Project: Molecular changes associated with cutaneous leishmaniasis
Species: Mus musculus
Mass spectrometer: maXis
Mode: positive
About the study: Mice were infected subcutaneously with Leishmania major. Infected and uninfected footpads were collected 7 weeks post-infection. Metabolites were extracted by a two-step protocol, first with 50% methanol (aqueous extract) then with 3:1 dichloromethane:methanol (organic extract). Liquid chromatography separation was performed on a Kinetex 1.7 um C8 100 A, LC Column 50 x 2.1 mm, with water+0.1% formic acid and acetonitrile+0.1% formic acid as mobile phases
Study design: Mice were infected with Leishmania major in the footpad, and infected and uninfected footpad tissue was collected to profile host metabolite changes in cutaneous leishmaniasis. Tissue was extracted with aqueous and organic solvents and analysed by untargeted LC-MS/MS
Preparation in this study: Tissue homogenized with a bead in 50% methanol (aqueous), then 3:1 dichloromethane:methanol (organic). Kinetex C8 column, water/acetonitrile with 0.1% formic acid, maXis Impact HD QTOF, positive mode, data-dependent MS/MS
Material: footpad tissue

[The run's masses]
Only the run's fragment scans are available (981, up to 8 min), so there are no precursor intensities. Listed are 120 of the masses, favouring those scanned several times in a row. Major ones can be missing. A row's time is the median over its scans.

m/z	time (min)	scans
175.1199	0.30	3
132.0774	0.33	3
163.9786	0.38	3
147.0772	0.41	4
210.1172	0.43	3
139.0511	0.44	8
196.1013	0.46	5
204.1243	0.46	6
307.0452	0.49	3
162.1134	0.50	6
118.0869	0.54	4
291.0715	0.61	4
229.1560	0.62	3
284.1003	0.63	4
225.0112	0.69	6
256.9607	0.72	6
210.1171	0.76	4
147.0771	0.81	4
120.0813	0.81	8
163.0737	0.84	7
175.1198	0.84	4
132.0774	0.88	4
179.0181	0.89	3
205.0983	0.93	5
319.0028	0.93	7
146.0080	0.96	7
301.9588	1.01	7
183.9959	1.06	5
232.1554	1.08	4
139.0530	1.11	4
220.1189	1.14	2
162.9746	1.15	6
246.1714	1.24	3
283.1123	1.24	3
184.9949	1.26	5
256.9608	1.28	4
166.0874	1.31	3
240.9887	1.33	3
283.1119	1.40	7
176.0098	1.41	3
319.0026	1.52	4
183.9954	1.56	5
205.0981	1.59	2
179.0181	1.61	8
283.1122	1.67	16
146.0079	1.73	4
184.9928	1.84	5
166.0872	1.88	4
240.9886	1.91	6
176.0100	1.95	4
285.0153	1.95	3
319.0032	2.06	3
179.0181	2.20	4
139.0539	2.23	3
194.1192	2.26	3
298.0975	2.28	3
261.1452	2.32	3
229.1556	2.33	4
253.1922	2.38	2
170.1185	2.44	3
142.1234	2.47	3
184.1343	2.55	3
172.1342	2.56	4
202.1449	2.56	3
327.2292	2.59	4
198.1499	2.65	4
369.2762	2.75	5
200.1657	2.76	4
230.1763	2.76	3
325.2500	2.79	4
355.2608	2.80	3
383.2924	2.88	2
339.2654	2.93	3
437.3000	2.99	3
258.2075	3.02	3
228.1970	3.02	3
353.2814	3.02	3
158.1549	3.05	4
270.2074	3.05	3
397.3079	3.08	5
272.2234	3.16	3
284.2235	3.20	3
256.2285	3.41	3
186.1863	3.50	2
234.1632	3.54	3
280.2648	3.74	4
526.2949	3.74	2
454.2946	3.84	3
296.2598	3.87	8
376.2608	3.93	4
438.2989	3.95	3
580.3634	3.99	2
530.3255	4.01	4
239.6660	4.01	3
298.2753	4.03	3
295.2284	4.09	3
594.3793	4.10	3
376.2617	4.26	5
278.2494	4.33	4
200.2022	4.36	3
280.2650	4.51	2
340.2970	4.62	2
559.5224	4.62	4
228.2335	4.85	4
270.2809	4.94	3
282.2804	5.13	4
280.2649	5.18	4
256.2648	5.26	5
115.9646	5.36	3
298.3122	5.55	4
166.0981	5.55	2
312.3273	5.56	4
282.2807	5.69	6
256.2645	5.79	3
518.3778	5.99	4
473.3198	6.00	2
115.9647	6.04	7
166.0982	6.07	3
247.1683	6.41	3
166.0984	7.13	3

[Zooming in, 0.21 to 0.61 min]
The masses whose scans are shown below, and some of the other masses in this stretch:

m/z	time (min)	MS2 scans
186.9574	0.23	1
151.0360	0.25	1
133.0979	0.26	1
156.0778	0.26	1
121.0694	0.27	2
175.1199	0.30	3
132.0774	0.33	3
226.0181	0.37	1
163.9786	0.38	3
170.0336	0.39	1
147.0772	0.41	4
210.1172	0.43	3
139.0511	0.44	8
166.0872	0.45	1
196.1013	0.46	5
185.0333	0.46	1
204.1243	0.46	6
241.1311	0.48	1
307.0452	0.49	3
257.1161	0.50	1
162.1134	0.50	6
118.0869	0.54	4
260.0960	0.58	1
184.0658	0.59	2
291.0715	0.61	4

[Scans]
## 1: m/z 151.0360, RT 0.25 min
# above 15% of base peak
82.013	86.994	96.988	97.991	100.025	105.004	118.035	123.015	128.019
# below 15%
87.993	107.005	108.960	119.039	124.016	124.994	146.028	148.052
Likely magnesium adduct ion: MgC5H7N2O2+. Confidence 0.59.

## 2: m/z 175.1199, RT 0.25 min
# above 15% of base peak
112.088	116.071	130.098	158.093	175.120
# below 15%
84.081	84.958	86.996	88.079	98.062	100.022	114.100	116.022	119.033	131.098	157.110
Losses from the precursor: NH3 to 158.093, CH3NO to 130.098. Fragment formulas: 158.093 C6H12N3O2+, 130.098 C5H12N3O+, 116.071 C5H10NO2+. Likely Arginine, NC(N)=NCCCC(N)C(=O)O (C6H14N4O2, [M+H]+). Confidence 0.88. Class: Carboxylic acids and derivatives.
Chance of each structure for C6H14N4O2 [M+H]+: Arginine, NC(N)=NCCCC(N)C(=O)O 88%; other 12%

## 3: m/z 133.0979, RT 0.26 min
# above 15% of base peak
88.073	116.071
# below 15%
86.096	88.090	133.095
C5H13N2O2+; most likely C5H12N2O2 as [M+H]+. No structure assigned. Confidence 0.91.
Chance of each structure for C5H12N2O2 [M+H]+: 2-(2-aminoethoxy)propanamide, CC(OCCN)C(N)=O 13%; N-(2-aminoethyl)-2-hydroxy-N-methylacetamide, CN(CCN)C(=O)CO 4%; other 83%

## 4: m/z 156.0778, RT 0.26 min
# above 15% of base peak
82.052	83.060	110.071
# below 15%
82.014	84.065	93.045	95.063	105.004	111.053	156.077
Neutral formula C6H9N3O2 ([M+H]+); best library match histidine, SMILES NC(Cc1cnc[nH]1)C(=O)O. Stereochemistry is not determined. Class: Organic acids and derivatives / Carboxylic acids and derivatives.

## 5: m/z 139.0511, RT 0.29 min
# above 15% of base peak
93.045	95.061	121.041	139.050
Level 2: Urocanic acid | C6H6N2O2 | [M+H]+ | O=C(O)C=Cc1c[nH]cn1. Class: Azoles.

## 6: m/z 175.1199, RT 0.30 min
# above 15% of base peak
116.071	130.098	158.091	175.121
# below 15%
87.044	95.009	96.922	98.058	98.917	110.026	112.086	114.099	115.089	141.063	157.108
Losses from the precursor: CH3NO to 130.098. Likely Arginine, NC(N)=NCCCC(N)C(=O)O (C6H14N4O2, [M+H]+). Confidence 0.87. Class: Carboxylic acids and derivatives.
Chance of each structure for C6H14N4O2 [M+H]+: Arginine, NC(N)=NCCCC(N)C(=O)O 87%; other 13%

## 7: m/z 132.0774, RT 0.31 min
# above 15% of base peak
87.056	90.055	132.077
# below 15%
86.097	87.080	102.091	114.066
Losses from the precursor: CH3NO to 87.056. Assigned ions: 114.066 C4H8N3O+, 90.055 C3H8NO2+, 87.056 C3H7N2O+. Likely Creatine, CN(CC(=O)O)C(=N)N (C4H9N3O2, [M+H]+). Confidence 0.86. Class: Carboxylic acids and derivatives.
Chance of each structure for C4H9N3O2 [M+H]+: Creatine, CN(CC(=O)O)C(=N)N 86%; other 14%

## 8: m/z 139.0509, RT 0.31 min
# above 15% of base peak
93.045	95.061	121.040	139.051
Urocanic acid, C6H6N2O2, [M+H]+, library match (level 2). SMILES O=C(O)C=Cc1c[nH]cn1. Compound class: Azoles.

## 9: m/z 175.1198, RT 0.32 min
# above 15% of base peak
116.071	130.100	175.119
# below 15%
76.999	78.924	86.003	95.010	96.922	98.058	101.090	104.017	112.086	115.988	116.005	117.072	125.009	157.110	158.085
Peaks explained: 157.110 C6H13N4O+, 116.071 C5H10NO2+, 112.086 C5H10N3+. [M+H]+ of C6H14N4O2; a weak lead is Arginine, NC(N)=NCCCC(N)C(=O)O or something close to it.

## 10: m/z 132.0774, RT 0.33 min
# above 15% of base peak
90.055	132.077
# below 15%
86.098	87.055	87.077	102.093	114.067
Peaks explained: 90.055 C3H8NO2+, 87.055 C3H7N2O+. Level 2: Creatine | C4H9N3O2 | [M+H]+ | C(=N)(N)N(C)CC(=O)O. (Organic acids and derivatives > Carboxylic acids and derivatives)

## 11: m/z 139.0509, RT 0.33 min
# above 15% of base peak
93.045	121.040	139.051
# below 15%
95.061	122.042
Losses: H2O (water) to 121.040, CO2 (carbon dioxide) to 95.061, CH2O2 (formic acid (or H2O + CO)) to 93.045. Urocanic acid, C6H6N2O2, [M+H]+, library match (level 2). SMILES O=C(O)C=Cc1c[nH]cn1 No standard was run, so an isomer is possible. Compound class: Organoheterocyclic compounds > Azoles.

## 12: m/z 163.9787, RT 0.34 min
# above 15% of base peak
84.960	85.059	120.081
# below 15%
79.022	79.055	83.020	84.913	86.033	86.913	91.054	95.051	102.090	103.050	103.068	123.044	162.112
No formula scored well. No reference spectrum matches.

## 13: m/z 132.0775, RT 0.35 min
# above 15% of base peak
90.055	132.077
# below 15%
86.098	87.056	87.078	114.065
Losses from the precursor: CH3NO to 87.056. Likely Creatine, CN(CC(=O)O)C(=N)N (C4H9N3O2, [M+H]+). Confidence 0.79. Class: Carboxylic acids and derivatives. This scan alone may not settle the call.
Chance of each structure for C4H9N3O2 [M+H]+: Creatine, CN(CC(=O)O)C(=N)N 79%; other 21%

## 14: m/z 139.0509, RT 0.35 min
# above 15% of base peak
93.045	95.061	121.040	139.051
Losses: H2O (water) to 121.040, CO2 (carbon dioxide) to 95.061, CH2O2 (formic acid (or H2O + CO)) to 93.045. [M+H]+ of Urocanic acid (C6H6N2O2); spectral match. O=C(O)C=Cc1c[nH]cn1. Class: Organoheterocyclic compounds / Azoles.

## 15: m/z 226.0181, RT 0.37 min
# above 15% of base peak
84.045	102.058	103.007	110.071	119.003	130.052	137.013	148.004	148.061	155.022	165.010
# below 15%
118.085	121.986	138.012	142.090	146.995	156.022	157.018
By mass alone: 84.045 C4H6NO+. Ranked ion formulas (unconfirmed): C9H8NO4S+ 0.36. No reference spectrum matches.

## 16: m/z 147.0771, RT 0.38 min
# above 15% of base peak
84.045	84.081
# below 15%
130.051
[M+H]+, C5H10N2O3, N=C(O)CCC(N)C(=O)O, Glutamine [level 2]. Class: Organic acids and derivatives > Carboxylic acids and derivatives.

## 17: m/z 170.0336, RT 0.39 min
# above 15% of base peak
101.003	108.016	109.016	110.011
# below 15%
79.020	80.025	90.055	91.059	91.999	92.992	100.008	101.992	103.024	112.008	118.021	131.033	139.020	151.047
Elutes with scan 7, and together they fit one molecule, C4H9N3O2, as [M+H]+ there and [M+K]+ here. Tentatively Creatine, CN(CC(=O)O)C(=N)N (C4H9N3O2, [M+K]+). This ion alone may not settle the call. Confidence 0.65.

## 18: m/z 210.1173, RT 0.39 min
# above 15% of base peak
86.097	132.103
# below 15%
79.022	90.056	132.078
By mass alone: 90.056 C3H8NO2+, 86.097 C5H12N+. Ranked ion formulas (unconfirmed): C8H20NO3S+ 0.47. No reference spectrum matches.

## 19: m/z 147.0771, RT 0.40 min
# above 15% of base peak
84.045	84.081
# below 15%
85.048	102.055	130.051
Putatively Glutamine (C5H10N2O3, [M+H]+): N=C(O)CCC(N)C(=O)O. (Organic acids and derivatives / Carboxylic acids and derivatives)

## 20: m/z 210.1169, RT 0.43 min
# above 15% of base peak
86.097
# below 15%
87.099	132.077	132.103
Ranked ion formulas (unconfirmed): C8H20NO3S+ 0.61. Under C8H20NO3S+: assigned product ions: 132.103 C6H14NO2+, 86.097 C5H12N+. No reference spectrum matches.

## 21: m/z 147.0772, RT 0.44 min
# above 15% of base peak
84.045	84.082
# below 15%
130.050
Level 2: Glutamine | C5H10N2O3 | [M+H]+ | N=C(O)CCC(N)C(=O)O. Compound class: Carboxylic acids and derivatives.

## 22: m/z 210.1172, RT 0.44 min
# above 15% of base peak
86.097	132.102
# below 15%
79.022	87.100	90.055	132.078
By mass alone: 90.055 C3H8NO2+, 86.097 C5H12N+. Ranked ion formulas (unconfirmed): C8H20NO3S+ 0.33. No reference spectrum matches.

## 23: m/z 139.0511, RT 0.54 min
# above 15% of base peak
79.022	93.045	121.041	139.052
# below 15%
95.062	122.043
Urocanic acid, C6H6N2O2, [M+H]+, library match (level 2). SMILES O=C(O)C=Cc1c[nH]cn1. Class: Organoheterocyclic compounds > Azoles.

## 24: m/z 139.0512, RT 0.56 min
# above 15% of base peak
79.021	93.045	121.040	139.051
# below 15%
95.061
Putatively Urocanic acid (C6H6N2O2, [M+H]+): O=C(O)C=Cc1c[nH]cn1. Class: Organoheterocyclic compounds / Azoles.

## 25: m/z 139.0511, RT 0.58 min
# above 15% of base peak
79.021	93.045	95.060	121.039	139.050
Losses: H2O (water) to 121.039, CO2 (carbon dioxide) to 95.060, CH2O2 (formic acid (or H2O + CO)) to 93.045. [M+H]+, C6H6N2O2, O=C(O)C=Cc1c[nH]cn1, Urocanic acid [level 2]. Belongs to Organoheterocyclic compounds / Azoles.

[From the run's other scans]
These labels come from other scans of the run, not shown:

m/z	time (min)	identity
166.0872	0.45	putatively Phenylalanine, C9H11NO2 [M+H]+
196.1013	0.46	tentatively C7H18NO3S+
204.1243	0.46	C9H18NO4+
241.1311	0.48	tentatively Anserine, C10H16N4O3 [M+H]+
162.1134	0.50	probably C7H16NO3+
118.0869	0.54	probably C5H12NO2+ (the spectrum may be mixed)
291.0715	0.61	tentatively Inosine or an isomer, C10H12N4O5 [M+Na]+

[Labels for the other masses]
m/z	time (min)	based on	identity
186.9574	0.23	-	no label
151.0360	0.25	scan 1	probably a magnesium adduct ion
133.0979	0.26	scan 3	probably C5H12N2O2 [M+H]+
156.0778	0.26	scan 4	putatively histidine, C6H9N3O2 [M+H]+
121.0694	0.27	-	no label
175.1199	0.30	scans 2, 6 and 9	likely Arginine, C6H14N4O2 [M+H]+
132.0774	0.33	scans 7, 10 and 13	likely Creatine, C4H9N3O2 [M+H]+
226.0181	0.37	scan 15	no label
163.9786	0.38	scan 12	no label
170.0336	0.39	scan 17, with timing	probably [M+K]+ of the molecule that gives 132.0774 (likely Creatine)
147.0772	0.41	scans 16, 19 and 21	putatively Glutamine, C5H10N2O3 [M+H]+
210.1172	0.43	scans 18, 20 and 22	no label
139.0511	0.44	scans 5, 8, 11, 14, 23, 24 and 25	putatively Urocanic acid, C6H6N2O2 [M+H]+
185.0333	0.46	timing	probably [M+K]+ of the molecule that gives 147.0772 (putatively Glutamine)
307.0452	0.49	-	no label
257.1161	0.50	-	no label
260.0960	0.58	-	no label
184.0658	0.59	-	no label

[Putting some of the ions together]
- At 0.33 min, 2 masses probably come from one molecule, likely Creatine (C4H9N3O2): 132.0774 [M+H]+ and 170.0336 [M+K]+.
- At 0.41 min, 2 masses probably come from one molecule, putatively Glutamine (C5H10N2O3): 147.0772 [M+H]+ and 185.0333 [M+K]+.